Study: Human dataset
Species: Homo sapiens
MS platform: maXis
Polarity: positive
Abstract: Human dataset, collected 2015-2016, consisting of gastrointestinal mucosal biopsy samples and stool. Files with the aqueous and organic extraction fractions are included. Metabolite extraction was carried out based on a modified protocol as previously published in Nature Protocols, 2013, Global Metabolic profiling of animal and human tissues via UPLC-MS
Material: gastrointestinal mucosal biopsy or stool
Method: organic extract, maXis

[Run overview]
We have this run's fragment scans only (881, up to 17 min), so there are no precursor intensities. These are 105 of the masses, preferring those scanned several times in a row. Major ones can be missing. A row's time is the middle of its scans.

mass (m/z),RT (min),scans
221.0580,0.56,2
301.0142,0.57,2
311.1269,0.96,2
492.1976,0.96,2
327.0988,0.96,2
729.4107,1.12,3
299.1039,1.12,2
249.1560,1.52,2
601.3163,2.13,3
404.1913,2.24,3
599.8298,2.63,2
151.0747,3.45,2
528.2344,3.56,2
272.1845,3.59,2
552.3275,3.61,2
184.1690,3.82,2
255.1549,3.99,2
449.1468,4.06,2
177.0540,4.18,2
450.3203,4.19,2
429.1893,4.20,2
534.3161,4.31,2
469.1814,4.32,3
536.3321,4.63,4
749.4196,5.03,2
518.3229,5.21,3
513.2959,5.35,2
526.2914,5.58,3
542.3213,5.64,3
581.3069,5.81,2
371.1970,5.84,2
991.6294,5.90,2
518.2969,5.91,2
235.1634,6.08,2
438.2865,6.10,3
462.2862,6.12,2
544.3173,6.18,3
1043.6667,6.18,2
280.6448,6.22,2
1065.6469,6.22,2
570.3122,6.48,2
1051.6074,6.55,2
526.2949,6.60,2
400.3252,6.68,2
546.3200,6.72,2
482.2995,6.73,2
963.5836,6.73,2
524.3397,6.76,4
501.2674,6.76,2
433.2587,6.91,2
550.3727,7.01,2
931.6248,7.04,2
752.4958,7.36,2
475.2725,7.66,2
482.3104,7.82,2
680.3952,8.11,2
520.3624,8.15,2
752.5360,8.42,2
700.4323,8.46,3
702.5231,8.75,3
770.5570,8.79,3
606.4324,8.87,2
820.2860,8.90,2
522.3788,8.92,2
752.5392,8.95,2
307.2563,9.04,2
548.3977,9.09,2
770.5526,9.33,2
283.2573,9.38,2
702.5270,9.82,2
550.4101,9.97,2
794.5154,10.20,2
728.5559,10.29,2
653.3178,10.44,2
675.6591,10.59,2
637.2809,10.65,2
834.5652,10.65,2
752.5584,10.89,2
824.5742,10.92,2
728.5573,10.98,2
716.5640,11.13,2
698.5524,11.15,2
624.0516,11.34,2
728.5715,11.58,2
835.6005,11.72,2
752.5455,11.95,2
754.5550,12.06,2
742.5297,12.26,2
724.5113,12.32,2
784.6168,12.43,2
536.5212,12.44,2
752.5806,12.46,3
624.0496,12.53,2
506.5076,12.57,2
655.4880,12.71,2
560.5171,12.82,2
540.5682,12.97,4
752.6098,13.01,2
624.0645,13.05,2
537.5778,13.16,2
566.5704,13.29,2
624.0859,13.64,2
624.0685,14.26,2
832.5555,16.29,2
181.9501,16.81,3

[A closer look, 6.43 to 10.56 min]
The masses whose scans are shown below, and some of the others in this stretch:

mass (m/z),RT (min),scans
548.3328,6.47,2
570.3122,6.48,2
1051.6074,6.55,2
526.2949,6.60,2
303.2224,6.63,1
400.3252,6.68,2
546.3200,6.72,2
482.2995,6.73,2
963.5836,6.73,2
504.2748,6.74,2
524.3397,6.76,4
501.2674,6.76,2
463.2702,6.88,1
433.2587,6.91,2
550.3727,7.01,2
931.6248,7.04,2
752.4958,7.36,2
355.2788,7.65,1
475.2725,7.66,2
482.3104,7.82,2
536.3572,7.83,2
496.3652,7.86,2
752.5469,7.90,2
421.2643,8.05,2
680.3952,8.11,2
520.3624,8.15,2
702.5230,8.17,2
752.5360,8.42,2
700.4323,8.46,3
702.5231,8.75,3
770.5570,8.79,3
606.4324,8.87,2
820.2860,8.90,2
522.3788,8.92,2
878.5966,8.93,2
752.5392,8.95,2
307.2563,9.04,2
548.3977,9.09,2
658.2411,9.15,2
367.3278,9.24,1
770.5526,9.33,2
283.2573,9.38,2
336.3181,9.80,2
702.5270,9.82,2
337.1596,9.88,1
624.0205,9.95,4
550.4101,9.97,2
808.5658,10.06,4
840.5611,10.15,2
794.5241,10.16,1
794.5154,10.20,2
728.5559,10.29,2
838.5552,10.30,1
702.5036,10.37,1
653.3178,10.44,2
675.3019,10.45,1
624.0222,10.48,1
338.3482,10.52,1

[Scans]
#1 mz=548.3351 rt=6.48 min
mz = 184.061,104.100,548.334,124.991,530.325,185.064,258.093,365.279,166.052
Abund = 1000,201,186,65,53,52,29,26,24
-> Ion formula probably C24H51O13+. The selected precursor is its M+1 isotope peak.

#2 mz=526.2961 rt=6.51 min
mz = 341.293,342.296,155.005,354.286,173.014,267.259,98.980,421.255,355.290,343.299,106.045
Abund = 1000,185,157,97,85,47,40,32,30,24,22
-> Ion formula probably C27H45NO7P+. Class: Glycerophospholipids. This scan alone may not settle the call.

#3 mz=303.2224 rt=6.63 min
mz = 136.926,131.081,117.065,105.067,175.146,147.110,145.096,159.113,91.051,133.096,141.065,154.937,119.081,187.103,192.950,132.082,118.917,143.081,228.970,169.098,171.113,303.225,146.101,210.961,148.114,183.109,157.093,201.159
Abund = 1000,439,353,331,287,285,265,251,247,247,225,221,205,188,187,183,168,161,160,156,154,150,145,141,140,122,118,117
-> Unknown.

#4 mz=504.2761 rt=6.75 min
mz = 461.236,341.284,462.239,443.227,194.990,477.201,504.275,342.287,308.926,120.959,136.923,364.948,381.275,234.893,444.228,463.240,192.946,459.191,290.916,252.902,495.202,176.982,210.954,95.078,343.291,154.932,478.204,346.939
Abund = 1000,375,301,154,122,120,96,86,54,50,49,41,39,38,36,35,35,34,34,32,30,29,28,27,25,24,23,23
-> Tentative formulas, best first: C28H42NO5S+, score 0.11.

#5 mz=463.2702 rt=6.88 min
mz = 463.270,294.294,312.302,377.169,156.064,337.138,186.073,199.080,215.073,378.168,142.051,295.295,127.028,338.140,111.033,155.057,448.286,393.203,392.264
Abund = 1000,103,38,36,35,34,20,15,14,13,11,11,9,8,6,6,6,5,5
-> Ion formula probably C27H35N4O3+. Another ion of the same compound would help confirm this.
Peak formulas, by exact mass:
- m/z 142.051 C6H8NO3+
- m/z 199.080 C7H11N4O3+
- m/z 392.264 C25H34N3O+ (loss of C2HNO2)
- m/z 463.270 C27H35N4O3+ precursor

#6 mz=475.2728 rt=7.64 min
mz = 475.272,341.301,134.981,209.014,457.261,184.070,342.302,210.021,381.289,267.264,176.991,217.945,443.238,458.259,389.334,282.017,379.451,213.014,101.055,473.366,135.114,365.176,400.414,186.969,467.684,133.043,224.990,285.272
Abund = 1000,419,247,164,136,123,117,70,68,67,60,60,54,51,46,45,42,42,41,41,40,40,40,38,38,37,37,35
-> Mass differences fit H2O to 457.261.

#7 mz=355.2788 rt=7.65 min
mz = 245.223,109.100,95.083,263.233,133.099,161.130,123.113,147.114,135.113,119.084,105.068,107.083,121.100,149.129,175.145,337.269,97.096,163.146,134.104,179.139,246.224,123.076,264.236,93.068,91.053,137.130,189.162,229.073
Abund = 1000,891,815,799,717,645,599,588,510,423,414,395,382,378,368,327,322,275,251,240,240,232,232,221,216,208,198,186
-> Mass differences fit H2O to 337.269.

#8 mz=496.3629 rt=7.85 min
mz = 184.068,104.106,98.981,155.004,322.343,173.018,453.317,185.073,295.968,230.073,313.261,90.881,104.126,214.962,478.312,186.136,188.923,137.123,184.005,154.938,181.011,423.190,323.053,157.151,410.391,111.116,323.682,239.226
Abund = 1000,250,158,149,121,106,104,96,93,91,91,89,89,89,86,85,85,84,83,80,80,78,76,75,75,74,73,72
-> Small ions: 111.116 C8H15+, 104.106 C5H14NO+. Possible markers: 104.106 (choline).

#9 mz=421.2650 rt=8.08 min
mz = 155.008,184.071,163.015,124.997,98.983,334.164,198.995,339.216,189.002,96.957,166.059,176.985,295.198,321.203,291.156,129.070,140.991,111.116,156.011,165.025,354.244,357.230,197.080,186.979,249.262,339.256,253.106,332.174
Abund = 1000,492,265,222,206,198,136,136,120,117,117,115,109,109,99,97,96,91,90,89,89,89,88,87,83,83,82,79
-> Small ions: 129.070 C10H9+, 111.116 C8H15+.

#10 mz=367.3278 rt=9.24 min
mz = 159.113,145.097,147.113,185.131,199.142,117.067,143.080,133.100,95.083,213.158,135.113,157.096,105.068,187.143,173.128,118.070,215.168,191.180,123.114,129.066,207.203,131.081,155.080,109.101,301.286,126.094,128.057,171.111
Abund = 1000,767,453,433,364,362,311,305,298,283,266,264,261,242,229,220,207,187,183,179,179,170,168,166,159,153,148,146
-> Small ions: 109.101 C8H13+. Tentative formulas, best first: C22H43N2O2+, score 0.08.

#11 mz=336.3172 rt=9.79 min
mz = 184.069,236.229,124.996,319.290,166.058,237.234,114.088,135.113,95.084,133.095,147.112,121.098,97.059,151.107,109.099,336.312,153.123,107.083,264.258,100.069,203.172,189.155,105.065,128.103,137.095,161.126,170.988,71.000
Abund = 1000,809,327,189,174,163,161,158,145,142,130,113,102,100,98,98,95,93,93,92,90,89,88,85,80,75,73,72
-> Mass differences fit NH3 to 319.290. Small ions: 105.065 C3H9N2O2+.

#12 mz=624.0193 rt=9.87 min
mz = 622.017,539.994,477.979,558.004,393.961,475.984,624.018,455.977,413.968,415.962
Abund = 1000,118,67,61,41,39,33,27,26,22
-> Reads as inorganic or metal-containing ion.

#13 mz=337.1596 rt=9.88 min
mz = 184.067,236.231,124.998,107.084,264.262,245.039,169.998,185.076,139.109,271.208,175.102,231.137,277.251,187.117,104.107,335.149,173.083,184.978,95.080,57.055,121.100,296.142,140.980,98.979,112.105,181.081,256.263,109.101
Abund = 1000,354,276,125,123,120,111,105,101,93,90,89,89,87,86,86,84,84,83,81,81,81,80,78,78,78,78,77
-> Small ions: 109.101 C8H13+, 104.107 C5H14NO+.

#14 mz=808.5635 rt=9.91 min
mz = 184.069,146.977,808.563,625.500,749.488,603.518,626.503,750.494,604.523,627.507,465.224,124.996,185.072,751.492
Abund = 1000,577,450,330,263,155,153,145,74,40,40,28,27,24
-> Ion formula probably C42H83NO11P+. This scan alone may not settle the call.

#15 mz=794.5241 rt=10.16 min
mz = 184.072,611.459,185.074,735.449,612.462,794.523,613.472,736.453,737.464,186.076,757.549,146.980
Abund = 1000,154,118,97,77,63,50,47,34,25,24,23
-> Ion formula probably C42H78NNaO9P+. This scan alone may not settle the call.
Peak formulas, by exact mass:
- m/z 735.449 C39H69NaO9P+ (loss of C3H9N)
- m/z 794.523 C42H78NNaO9P+ precursor

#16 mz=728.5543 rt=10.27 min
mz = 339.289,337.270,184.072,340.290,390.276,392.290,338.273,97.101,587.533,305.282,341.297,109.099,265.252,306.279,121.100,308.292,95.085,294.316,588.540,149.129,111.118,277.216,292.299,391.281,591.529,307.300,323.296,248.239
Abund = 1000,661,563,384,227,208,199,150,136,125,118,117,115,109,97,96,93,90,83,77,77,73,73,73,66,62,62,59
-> Composition C41H79NO7P+; not identified further. Class: Glycerophospholipids. This scan alone may not settle the call.
Peak formulas, by exact mass:
- m/z 95.085 C7H11+
- m/z 97.101 C7H13+
- m/z 111.118 C8H15+
- m/z 121.100 C9H13+
- m/z 184.072 C5H15NO4P+
- m/z 265.252 C18H33O+
- m/z 277.216 C18H29O2+
- m/z 292.299 C20H38N+
- m/z 294.316 C20H40N+
- m/z 305.282 C21H37O+
- m/z 306.279 C20H36NO+
- m/z 307.300 C21H39O+
- m/z 308.292 C20H38NO+
- m/z 323.296 C21H39O2+
- m/z 337.270 C21H37O3+
- m/z 339.289 C21H39O3+
- m/z 588.540 C35H75NO3P+
- m/z 591.529 C38H71O4+

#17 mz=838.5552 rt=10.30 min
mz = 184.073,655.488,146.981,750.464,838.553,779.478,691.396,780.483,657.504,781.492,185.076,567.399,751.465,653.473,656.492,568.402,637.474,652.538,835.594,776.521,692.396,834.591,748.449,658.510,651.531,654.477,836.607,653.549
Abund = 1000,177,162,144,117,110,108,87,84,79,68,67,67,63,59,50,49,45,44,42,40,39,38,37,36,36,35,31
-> Ion formula probably C46H81NO10P+. Class: Glycerophospholipids.
Peak formulas, by exact mass:
- m/z 184.073 C5H15NO4P+
- m/z 750.464 C41H69NO9P+ (loss of C5H12O)
- m/z 779.478 C43H72O10P+ (loss of C3H9N)
- m/z 780.483 C42H71NO10P+ (loss of C4H10)
- m/z 781.492 C43H74O10P+ (loss of C3H7N)
- m/z 838.553 C46H81NO10P+ precursor

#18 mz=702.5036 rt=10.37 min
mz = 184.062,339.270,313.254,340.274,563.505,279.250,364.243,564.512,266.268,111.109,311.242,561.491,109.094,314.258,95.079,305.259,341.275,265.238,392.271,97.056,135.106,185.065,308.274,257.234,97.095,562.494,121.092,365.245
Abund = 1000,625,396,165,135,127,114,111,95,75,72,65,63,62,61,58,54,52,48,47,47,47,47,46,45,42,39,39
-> Ion formula probably C38H73NO8P+. This spectrum alone may not be enough to confirm it.

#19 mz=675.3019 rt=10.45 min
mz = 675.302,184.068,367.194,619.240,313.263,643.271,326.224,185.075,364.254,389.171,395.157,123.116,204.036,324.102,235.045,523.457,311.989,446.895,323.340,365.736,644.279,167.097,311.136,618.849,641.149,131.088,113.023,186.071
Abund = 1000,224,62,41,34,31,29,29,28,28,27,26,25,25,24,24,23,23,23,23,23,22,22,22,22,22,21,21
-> Mass differences fit CH4O to 643.271, C4H8 to 619.240. Small ions: 113.023 C5H5O3+.

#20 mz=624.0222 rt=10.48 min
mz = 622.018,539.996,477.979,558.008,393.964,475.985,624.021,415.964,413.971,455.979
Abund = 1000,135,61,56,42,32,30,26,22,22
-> Reads as inorganic or metal-containing ion.

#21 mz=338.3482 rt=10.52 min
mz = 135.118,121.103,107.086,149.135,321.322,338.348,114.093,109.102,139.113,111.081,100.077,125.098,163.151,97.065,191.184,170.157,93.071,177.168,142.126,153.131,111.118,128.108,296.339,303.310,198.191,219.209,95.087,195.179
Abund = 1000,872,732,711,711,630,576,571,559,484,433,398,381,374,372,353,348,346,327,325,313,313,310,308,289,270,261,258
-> Mass differences fit NH3 to 321.322, H2O + NH3 to 303.310, C2H2O to 296.339. Small ions: 111.081 C7H11O+, 109.102 C8H13+, 107.086 C8H11+, 95.087 C7H11+, 93.071 C7H9+.

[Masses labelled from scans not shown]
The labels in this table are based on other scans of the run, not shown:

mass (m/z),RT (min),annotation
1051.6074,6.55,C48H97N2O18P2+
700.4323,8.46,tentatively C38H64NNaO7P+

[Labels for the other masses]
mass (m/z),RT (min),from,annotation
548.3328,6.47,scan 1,perhaps an isotope peak of C24H51O13+
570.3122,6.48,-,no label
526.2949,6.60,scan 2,tentatively C27H45NO7P+
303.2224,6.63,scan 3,no label
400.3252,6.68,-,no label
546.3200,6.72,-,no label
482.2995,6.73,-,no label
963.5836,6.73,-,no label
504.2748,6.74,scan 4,no label
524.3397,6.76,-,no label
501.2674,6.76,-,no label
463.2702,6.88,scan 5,tentatively C27H35N4O3+
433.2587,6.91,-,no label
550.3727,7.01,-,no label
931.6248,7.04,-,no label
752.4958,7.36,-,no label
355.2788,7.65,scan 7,no label
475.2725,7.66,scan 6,no label
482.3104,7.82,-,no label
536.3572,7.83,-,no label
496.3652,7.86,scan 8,no label
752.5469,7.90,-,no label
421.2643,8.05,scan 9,no label
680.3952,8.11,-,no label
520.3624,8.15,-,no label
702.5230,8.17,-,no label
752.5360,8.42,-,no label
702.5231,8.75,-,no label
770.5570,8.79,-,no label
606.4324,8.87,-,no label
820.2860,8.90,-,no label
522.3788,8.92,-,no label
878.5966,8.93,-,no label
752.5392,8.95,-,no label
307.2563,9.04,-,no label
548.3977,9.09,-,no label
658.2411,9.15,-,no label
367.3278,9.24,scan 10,no label
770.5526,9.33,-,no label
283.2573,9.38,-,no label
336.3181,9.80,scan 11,no label
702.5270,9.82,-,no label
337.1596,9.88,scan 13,no label
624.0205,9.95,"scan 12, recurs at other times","probably an inorganic or metal-containing ion (perhaps background, or a peak's tail)"
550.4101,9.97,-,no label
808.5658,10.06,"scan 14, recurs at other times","tentatively C42H83NO11P+ (perhaps background, or a peak's tail)"
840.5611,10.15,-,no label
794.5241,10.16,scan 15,tentatively C42H78NNaO9P+
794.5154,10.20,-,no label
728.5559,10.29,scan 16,probably C41H79NO7P+
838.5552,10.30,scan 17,tentatively C46H81NO10P+
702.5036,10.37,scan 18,tentatively C38H73NO8P+
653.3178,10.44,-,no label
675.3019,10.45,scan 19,no label
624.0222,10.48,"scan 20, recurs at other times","probably an inorganic or metal-containing ion (perhaps background, or a peak's tail)"
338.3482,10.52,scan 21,no label